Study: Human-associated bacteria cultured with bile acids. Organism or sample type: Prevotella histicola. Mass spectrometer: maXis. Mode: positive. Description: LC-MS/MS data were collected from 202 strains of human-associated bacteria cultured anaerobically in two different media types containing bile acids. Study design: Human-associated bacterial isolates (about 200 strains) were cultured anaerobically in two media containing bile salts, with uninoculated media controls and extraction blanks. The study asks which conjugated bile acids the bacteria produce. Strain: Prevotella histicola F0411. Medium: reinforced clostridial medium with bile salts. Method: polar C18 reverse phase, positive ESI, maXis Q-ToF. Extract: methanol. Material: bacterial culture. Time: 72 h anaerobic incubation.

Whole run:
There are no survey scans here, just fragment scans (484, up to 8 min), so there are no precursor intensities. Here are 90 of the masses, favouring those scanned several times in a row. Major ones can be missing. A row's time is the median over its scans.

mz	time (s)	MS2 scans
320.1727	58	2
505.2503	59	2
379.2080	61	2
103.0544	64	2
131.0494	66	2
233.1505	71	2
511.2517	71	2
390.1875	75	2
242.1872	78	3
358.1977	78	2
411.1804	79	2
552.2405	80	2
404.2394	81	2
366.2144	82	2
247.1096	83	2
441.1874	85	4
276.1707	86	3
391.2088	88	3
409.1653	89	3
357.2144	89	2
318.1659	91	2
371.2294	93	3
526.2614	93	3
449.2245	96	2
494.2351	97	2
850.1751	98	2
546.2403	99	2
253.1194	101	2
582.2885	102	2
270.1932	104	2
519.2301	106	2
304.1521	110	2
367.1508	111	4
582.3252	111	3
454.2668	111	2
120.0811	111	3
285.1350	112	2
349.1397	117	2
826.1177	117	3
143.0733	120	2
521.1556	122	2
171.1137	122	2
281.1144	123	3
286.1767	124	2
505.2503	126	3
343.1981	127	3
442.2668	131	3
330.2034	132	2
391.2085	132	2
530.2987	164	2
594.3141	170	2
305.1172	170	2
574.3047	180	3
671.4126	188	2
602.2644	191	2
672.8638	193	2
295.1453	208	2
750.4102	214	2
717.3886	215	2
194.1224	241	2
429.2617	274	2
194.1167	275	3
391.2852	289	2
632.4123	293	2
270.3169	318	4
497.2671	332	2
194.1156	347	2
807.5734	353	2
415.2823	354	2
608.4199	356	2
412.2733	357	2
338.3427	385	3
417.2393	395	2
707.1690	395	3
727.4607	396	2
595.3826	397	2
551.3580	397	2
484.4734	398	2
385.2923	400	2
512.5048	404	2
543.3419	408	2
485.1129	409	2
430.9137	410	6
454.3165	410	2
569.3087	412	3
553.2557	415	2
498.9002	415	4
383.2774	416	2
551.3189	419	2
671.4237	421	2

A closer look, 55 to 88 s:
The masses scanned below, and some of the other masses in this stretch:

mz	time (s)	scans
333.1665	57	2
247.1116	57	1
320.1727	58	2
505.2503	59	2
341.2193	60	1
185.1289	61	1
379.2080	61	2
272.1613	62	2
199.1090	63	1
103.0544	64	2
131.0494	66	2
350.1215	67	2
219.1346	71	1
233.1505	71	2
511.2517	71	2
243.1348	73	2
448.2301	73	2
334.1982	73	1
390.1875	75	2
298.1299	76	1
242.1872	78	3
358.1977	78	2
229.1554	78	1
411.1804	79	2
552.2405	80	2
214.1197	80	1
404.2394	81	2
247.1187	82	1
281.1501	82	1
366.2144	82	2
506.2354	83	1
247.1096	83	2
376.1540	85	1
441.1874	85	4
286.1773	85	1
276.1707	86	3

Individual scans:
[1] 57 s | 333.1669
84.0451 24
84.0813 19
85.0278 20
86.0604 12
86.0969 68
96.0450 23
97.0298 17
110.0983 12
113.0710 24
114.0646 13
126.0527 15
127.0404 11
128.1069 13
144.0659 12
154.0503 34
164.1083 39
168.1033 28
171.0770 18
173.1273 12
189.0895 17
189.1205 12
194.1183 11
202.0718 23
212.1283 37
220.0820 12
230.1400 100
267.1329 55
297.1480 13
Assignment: Ranked ion formulas (unconfirmed): C14H25N2O7+ 0.23; C15H21N6O3+ 0.21. By mass alone: 154.0503 C7H8NO3+, 144.0659 C6H10NO3+, 113.0710 C5H9N2O+, 96.0450 C5H6NO+, 86.0969 C5H12N+, 86.0604 C4H8NO+, 85.0278 C4H5O2+, 84.0813 C5H10N+, 84.0451 C4H6NO+.

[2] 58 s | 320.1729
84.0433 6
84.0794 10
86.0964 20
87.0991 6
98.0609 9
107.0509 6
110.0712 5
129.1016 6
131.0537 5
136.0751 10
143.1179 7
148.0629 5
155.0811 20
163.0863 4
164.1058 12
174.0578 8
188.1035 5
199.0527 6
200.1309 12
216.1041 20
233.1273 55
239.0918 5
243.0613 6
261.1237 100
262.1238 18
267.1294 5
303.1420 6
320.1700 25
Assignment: [M+H]+ of C15H21N5O3; a weak lead is N=C(N)NCCCC1NC(=O)C(Cc2ccc(O)cc2)NC1=O or something close to it. (p = 0.66).
Annotated peaks:
m/z 320.1700 C15H22N5O3+ precursor
m/z 261.1237 C14H17N2O3+
m/z 239.0918 C13H11N4O+
m/z 200.1309 C13H16N2+•
m/z 188.1035 C7H14N3O3+
m/z 164.1058 C8H12N4+•
m/z 163.0863 C9H11N2O+
m/z 155.0811 C7H11N2O2+
m/z 143.1179 C7H15N2O+
m/z 136.0751 C8H10NO+
m/z 129.1016 C6H13N2O+
m/z 110.0712 C5H8N3+
m/z 98.0609 C5H8NO+
m/z 86.0964 C5H12N+

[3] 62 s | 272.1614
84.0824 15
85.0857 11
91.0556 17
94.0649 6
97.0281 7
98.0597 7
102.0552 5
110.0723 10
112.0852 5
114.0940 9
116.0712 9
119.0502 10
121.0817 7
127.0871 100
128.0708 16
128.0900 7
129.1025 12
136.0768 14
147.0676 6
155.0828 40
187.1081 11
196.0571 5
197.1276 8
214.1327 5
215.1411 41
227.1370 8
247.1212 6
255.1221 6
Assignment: Ion formula C12H22N3O4+; adduct and structure open. This scan alone may not settle the call. (p = 0.96).
Annotated peaks:
m/z 197.1276 C10H17N2O2+
m/z 187.1081 C8H15N2O3+
m/z 129.1025 C6H13N2O+
m/z 128.0708 C6H10NO2+
m/z 127.0871 C6H11N2O+
m/z 116.0712 C5H10NO2+
m/z 102.0552 C4H8NO2+
m/z 98.0597 C5H8NO+
m/z 97.0281 C5H5O2+
m/z 94.0649 C6H8N+
Ranked candidates for C12H21N3O4 [M+H]+:
0.20 Gly-Pro-Val, CC(C)C(NC(=O)C1CCCN1C(=O)CN)C(=O)O
0.80 other

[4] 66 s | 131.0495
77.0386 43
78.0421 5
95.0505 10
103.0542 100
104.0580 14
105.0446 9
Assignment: Ion formula C9H7O+; adduct and structure open. This scan alone may not settle the call. (p = 0.98).
Annotated peaks:
m/z 103.0542 C8H7+
m/z 77.0386 C6H5+

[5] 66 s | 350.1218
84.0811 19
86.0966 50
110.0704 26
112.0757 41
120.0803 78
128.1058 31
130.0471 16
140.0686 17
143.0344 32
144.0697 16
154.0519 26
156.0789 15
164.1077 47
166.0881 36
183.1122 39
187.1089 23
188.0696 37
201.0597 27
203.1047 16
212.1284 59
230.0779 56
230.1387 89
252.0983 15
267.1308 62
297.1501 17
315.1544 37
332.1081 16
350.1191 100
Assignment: [M+Na]+ of C15H21NO7; best candidate, uncertain: O=CC(NC(Cc1ccccc1)C(=O)O)C(O)C(O)C(O)CO. (p = 0.56).
Annotated peaks:
m/z 350.1191 C15H21NNaO7+ precursor
m/z 230.1387 C11H20NO4+
m/z 230.0779 C11H13NNaO3+
m/z 212.1284 C11H18NO3+
m/z 203.1047 C11H16NaO2+
m/z 188.0696 C11H10NO2+
m/z 187.1089 C11H16NaO+
m/z 164.1077 C10H14NO+
m/z 156.0789 C9H11NNa+
m/z 143.0344 C6H7O4+
m/z 140.0686 C5H11NNaO2+
m/z 130.0471 C3H9NNaO3+
m/z 120.0803 C8H10N+
m/z 112.0757 C6H10NO+
m/z 86.0966 C5H12N+
m/z 84.0811 C5H10N+
Ranked candidates for C15H21NO7 [M+Na]+:
0.56 O=CC(NC(Cc1ccccc1)C(=O)O)C(O)C(O)C(O)CO
0.44 other

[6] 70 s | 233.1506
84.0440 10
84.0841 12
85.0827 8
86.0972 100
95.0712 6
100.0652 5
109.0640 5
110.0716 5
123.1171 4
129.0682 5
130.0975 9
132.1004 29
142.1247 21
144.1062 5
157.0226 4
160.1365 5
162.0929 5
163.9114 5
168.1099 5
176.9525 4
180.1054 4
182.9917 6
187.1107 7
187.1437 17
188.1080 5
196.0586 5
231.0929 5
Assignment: Best ion formula, uncertain: C10H21N2O4+. (p = 0.59). Class: Carboxylic acids and derivatives.
Annotated peaks:
m/z 187.1437 C9H19N2O2+
m/z 123.1171 C9H15+
m/z 109.0640 C7H9O+
m/z 86.0972 C5H12N+
m/z 84.0440 C4H6NO+

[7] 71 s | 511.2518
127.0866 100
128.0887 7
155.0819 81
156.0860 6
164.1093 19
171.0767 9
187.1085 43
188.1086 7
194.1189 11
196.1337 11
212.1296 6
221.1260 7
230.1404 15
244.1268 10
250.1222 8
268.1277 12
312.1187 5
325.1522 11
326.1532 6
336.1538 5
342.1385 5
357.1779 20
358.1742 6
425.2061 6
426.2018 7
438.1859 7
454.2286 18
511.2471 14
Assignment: [M+H]+ of C22H34N6O8; a weak lead is CC(NC(=O)C1CCCN1C(=O)CNC(=O)C1CC(O)CN1C(=O)C1CCCN1C(=O)CN)C(=O)O or something close to it. (p = 0.69). Class: Polypeptides.
Annotated peaks:
m/z 511.2471 C22H35N6O8+ precursor
m/z 454.2286 C20H32N5O7+
m/z 438.1859 C20H28N3O8+
m/z 357.1779 C15H25N4O6+
m/z 312.1187 C13H18N3O6+
m/z 250.1222 C17H16NO+
m/z 244.1268 C8H16N6O3+•
m/z 230.1404 C12H16N5+
m/z 196.1337 C11H18NO2+
m/z 187.1085 C8H15N2O3+
m/z 171.0767 C7H11N2O3+
m/z 155.0819 C7H11N2O2+
m/z 127.0866 C6H11N2O+

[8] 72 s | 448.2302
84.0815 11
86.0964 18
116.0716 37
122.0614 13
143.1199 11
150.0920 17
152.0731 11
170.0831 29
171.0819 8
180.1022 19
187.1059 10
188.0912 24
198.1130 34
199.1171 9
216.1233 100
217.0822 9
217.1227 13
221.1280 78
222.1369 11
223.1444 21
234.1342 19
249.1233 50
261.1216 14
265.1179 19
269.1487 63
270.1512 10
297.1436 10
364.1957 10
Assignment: Likely formula C19H33N3O9 ([M+H]+, ion C19H34N3O9+). (p = 0.84).
Annotated peaks:
m/z 364.1957 C16H30NO8+
m/z 297.1436 C14H21N2O5+
m/z 269.1487 C13H21N2O4+
m/z 234.1342 C10H20NO5+
m/z 223.1444 C12H19N2O2+
m/z 222.1369 C12H18N2O2+•
m/z 221.1280 C12H17N2O2+
m/z 217.1227 C14H17O2+
m/z 217.0822 C8H13N2O5+
m/z 216.1233 C10H18NO4+
m/z 198.1130 C10H16NO3+
m/z 188.0912 C8H14NO4+
m/z 180.1022 C10H14NO2+
m/z 170.0831 C11H10N2+•
m/z 150.0920 C9H12NO+
m/z 86.0964 C5H12N+
m/z 84.0815 C5H10N+
Ranked candidates for C19H33N3O9 [M+H]+:
0.18 CC(NC(=O)C(NCC(=O)C(O)C(O)C(O)CO)C(C)C)C(=O)N1CCCC1C(=O)O (in silico)
0.82 other

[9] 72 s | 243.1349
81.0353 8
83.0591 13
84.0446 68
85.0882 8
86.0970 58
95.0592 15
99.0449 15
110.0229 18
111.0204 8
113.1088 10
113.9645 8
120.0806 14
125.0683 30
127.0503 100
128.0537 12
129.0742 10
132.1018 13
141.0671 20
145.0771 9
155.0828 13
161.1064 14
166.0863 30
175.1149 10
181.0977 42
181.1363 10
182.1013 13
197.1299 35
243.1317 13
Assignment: Best ion formula, uncertain: C11H19N2O4+. This scan alone may not settle the call. (p = 0.85).
Annotated peaks:
m/z 243.1317 C11H19N2O4+ precursor
m/z 181.0977 C9H13N2O2+
m/z 166.0863 C9H12NO2+
m/z 161.1064 C10H13N2+
m/z 132.1018 C6H14NO2+
m/z 127.0503 C5H7N2O2+
m/z 120.0806 C8H10N+
m/z 110.0229 C5H4NO2+
m/z 99.0449 C5H7O2+
m/z 86.0970 C5H12N+
m/z 84.0446 C4H6NO+

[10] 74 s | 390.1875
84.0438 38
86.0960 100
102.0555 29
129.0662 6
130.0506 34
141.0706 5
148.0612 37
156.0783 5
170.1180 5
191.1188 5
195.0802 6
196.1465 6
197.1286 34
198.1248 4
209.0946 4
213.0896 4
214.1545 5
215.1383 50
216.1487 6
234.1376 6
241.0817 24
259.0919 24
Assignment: [M+H]+ of C16H27N3O8; a weak lead is Glu-Leu-Glu, CC(C)CC(NC(=O)C(N)CCC(=O)O)C(=O)NC(CCC(=O)O)C(=O)O or something close to it. (p = 0.59). Class: Polypeptides.
Annotated peaks:
m/z 259.0919 C10H15N2O6+
m/z 241.0817 C10H13N2O5+
m/z 216.1487 C13H18N3+
m/z 215.1383 C10H19N2O3+
m/z 214.1545 C10H20N3O2+
m/z 197.1286 C10H17N2O2+
m/z 195.0802 C14H11O+
m/z 191.1188 C11H15N2O+
m/z 170.1180 C9H16NO2+
m/z 148.0612 C5H10NO4+
m/z 141.0706 C11H9+
m/z 130.0506 C5H8NO3+
m/z 129.0662 C5H9N2O2+
m/z 102.0555 C4H8NO2+
m/z 86.0960 C5H12N+
m/z 84.0438 C4H6NO+

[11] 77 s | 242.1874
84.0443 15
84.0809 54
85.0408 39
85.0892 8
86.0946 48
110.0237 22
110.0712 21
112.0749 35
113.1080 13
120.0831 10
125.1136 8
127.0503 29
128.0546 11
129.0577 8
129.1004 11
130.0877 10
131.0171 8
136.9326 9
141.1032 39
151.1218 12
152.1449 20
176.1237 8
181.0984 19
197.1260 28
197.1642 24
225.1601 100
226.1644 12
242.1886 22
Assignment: Best ion formula, uncertain: C12H24N3O2+. This scan alone may not settle the call. (p = 0.85).
Annotated peaks:
m/z 242.1886 C12H24N3O2+ precursor
m/z 225.1601 C12H21N2O2+
m/z 197.1642 C11H21N2O+
m/z 141.1032 C7H13N2O+
m/z 127.0503 C5H7N2O2+
m/z 113.1080 C6H13N2+
m/z 112.0749 C6H10NO+
m/z 110.0712 C5H8N3+
m/z 110.0237 C5H4NO2+
m/z 84.0809 C5H10N+
m/z 84.0443 C4H6NO+
Ranked candidates:
0.10 H-Lys-Leu-OH, CC(C)CC(NC(=O)C(N)CCCCN)C(=O)O as [M+H-H2O]+
0.03 3-(4-aminobutyl)-6-(2-methylpropyl)piperazine-2,5-dione, CC(C)CC1NC(=O)C(CCCCN)NC1=O as [M+H]+
0.87 other

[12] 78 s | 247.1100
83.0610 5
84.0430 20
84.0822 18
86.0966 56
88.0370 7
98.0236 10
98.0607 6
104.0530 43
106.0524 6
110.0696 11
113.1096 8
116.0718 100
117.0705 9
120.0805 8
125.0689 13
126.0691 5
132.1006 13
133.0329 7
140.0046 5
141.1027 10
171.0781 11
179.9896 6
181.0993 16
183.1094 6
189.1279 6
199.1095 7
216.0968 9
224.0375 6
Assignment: Best ion formula, uncertain: C10H19N2O3S+. This scan alone may not settle the call.

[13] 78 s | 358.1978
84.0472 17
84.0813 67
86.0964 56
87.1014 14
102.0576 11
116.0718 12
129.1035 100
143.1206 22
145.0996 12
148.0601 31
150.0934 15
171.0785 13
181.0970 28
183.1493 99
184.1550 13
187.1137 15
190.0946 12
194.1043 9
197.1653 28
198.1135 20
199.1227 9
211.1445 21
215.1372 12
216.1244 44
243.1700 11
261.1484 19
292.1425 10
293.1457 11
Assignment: Best ion formula, uncertain: C16H28N3O6+. This scan alone may not settle the call. (p = 0.84).
Annotated peaks:
m/z 292.1425 C15H20N2O4+•
m/z 261.1484 C14H19N3O2+•
m/z 243.1700 C12H23N2O3+
m/z 216.1244 C13H16N2O+•
m/z 211.1445 C11H19N2O2+
m/z 199.1227 C13H15N2+
m/z 198.1135 C10H16NO3+
m/z 197.1653 C11H21N2O+
m/z 183.1493 C10H19N2O+
m/z 181.0970 C9H13N2O2+
m/z 171.0785 C10H9N3+•
m/z 148.0601 C5H10NO4+
m/z 86.0964 C5H12N+
m/z 84.0813 C5H10N+

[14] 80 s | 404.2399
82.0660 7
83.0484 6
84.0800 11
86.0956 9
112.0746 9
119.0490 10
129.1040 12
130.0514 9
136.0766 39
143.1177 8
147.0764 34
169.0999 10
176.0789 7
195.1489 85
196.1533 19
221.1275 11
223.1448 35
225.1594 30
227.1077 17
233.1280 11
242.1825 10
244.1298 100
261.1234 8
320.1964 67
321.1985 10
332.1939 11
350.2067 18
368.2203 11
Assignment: Likely formula C18H33N3O7 ([M+H]+, ion C18H34N3O7+). (p = 0.81). Class: Carboxylic acids and derivatives. This scan alone may not settle the call.
Annotated peaks:
m/z 350.2067 C18H28N3O4+
m/z 320.1964 C17H26N3O3+
m/z 244.1298 C10H18N3O4+
m/z 227.1077 C15H15O2+
m/z 225.1594 C12H21N2O2+
m/z 223.1448 C12H19N2O2+
m/z 221.1275 C12H17N2O2+
m/z 195.1489 C11H19N2O+
m/z 147.0764 C5H11N2O3+
m/z 143.1177 C7H15N2O+
m/z 136.0766 C8H10NO+
m/z 119.0490 C8H7O+
m/z 86.0956 C5H12N+
m/z 84.0800 C5H10N+
m/z 83.0484 C5H7O+
m/z 82.0660 C5H8N+

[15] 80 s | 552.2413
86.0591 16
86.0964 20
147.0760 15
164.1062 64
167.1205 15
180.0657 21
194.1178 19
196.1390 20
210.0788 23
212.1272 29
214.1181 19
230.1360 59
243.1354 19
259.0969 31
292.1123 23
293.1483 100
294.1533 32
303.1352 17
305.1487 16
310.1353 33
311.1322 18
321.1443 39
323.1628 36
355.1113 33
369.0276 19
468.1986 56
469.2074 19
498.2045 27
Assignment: Likely formula C22H37N3O13 ([M+H]+, ion C22H38N3O13+). This scan alone may not settle the call. (p = 0.71).
Annotated peaks:
m/z 498.2045 C19H34N2O13+•
m/z 469.2074 C21H31N3O9+•
m/z 468.1986 C21H30N3O9+
m/z 369.0276 C9H11N3O13+•
m/z 303.1352 C16H19N2O4+
m/z 293.1483 C15H21N2O4+
m/z 259.0969 C15H15O4+
m/z 243.1354 C14H17N3O+•
m/z 214.1181 C9H16N3O3+
m/z 212.1272 C11H18NO3+
m/z 210.0788 C13H10N2O+•
m/z 194.1178 C11H16NO2+
m/z 180.0657 C9H10NO3+
m/z 164.1062 C10H14NO+
m/z 147.0760 C5H11N2O3+
m/z 86.0964 C5H12N+
m/z 86.0591 C4H8NO+

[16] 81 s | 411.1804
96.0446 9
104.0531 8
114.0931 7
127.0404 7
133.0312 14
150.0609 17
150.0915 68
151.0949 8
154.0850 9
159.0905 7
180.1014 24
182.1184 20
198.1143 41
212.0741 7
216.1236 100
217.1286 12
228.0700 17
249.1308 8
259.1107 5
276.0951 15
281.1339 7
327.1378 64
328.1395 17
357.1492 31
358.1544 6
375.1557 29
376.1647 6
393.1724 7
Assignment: Likely formula C16H30N2O8S ([M+H]+, ion C16H31N2O8S+). (p = 0.88). Class: Carboxylic acids and derivatives.
Annotated peaks:
m/z 357.1492 C16H25N2O5S+
m/z 327.1378 C15H23N2O4S+
m/z 281.1339 C10H21N2O7+
m/z 276.0951 C10H16N2O7+•
m/z 259.1107 C11H19N2O3S+
m/z 249.1308 C15H21OS+
m/z 228.0700 C6H14NO8+
m/z 216.1236 C10H18NO4+
m/z 212.0741 C10H14NO2S+
m/z 198.1143 C13H14N2+•
m/z 182.1184 C10H16NO2+
m/z 180.1014 C10H14NO2+
m/z 150.0915 C9H12NO+
m/z 133.0312 C5H9O2S+
m/z 104.0531 C4H10NS+
m/z 96.0446 C5H6NO+
Ranked candidates for C16H30N2O8S [M+H]+:
0.09 CSCCC(NC(=O)C(NCC(=O)C(O)C(O)C(O)CO)C(C)C)C(=O)O (in silico)
0.04 CSCCC(NC(=O)C(NCC1(O)OCC(O)C(O)C1O)C(C)C)C(=O)O (in silico)
0.87 other

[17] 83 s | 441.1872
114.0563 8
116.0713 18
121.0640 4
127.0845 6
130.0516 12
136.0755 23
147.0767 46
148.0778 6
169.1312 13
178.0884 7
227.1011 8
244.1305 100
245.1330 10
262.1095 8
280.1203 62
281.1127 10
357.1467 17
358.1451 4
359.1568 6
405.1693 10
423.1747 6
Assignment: Likely formula C20H28N2O9 ([M+H]+, ion C20H29N2O9+). (p = 0.88). Class: Carboxylic acids and derivatives. This scan alone may not settle the call.
Annotated peaks:
m/z 423.1747 C20H27N2O8+
m/z 281.1127 C13H17N2O5+
m/z 280.1203 C17H16N2O2+•
m/z 147.0767 C5H11N2O3+
m/z 136.0755 C8H10NO+
m/z 130.0516 C8H6N2+•
m/z 121.0640 C8H9O+
m/z 116.0713 C5H10NO2+
Ranked candidates for C20H28N2O9 [M+H]+:
0.06 O=C(CNC(Cc1ccc(O)cc1)C(=O)N1CCCC1C(=O)O)C(O)C(O)C(O)CO (in silico)
0.05 O=C(O)C1CCCN1C(=O)C(Cc1ccc(O)cc1)NCC1(O)OC(CO)C(O)C1O (in silico)
0.89 other

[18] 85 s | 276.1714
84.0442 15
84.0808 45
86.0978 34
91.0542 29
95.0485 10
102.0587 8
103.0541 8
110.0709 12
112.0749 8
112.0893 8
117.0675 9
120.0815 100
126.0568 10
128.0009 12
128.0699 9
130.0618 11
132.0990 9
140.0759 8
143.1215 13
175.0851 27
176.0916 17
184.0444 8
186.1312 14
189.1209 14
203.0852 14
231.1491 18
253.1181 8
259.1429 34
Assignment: Best ion formula, uncertain: C15H22N3O2+. (p = 0.69).
Annotated peaks:
m/z 259.1429 C15H19N2O2+
m/z 231.1491 C14H19N2O+
m/z 130.0618 C4H8N3O2+
m/z 128.0699 C6H10NO2+
m/z 120.0815 C8H10N+
m/z 112.0749 C6H10NO+
m/z 110.0709 C5H8N3+
m/z 103.0541 C8H7+
m/z 95.0485 C6H7O+
m/z 91.0542 C7H7+
m/z 84.0808 C5H10N+
m/z 84.0442 C4H6NO+
Ranked candidates for C15H21N3O2 [M+H]+:
0.10 3-(4-aminobutyl)-6-benzylpiperazine-2,5-dione, NCCCCC1NC(=O)C(Cc2ccccc2)NC1=O
0.90 other

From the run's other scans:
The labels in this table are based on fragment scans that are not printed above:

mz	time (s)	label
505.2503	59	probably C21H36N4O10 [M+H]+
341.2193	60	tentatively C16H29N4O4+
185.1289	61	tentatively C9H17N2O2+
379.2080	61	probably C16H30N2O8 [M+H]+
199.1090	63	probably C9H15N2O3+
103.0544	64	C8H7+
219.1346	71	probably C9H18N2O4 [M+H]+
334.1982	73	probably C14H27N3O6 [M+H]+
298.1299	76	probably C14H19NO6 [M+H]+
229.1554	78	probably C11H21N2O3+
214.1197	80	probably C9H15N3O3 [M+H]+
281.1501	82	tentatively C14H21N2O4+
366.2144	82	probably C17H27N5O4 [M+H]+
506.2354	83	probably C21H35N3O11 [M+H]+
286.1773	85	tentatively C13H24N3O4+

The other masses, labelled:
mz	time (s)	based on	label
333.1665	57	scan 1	unknown
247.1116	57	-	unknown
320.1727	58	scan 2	tentatively N=C(N)NCCCC1NC(=O)C(Cc2ccc(O)cc2)NC1=O or an isomer, C15H21N5O3 [M+H]+
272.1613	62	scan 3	probably C12H22N3O4+
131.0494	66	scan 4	probably C9H7O+
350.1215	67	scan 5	tentatively O=CC(NC(Cc1ccccc1)C(=O)O)C(O)C(O)C(O)CO, C15H21NO7 [M+Na]+
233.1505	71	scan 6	tentatively C10H21N2O4+
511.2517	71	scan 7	tentatively CC(NC(=O)C1CCCN1C(=O)CNC(=O)C1CC(O)CN1C(=O)C1CCCN1C(=O)CN)C(=O)O or an isomer, C22H34N6O8 [M+H]+
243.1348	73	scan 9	tentatively C11H19N2O4+
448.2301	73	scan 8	probably C19H33N3O9 [M+H]+
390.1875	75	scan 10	tentatively Glu-Leu-Glu or an isomer, C16H27N3O8 [M+H]+
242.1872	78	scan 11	tentatively C12H24N3O2+
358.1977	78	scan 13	tentatively C16H28N3O6+
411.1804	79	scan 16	probably C16H30N2O8S [M+H]+
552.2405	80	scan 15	probably C22H37N3O13 [M+H]+
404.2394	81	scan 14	probably C18H33N3O7 [M+H]+
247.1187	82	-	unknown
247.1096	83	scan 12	tentatively C10H19N2O3S+
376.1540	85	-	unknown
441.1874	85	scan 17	probably C20H28N2O9 [M+H]+
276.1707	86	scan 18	tentatively C15H22N3O2+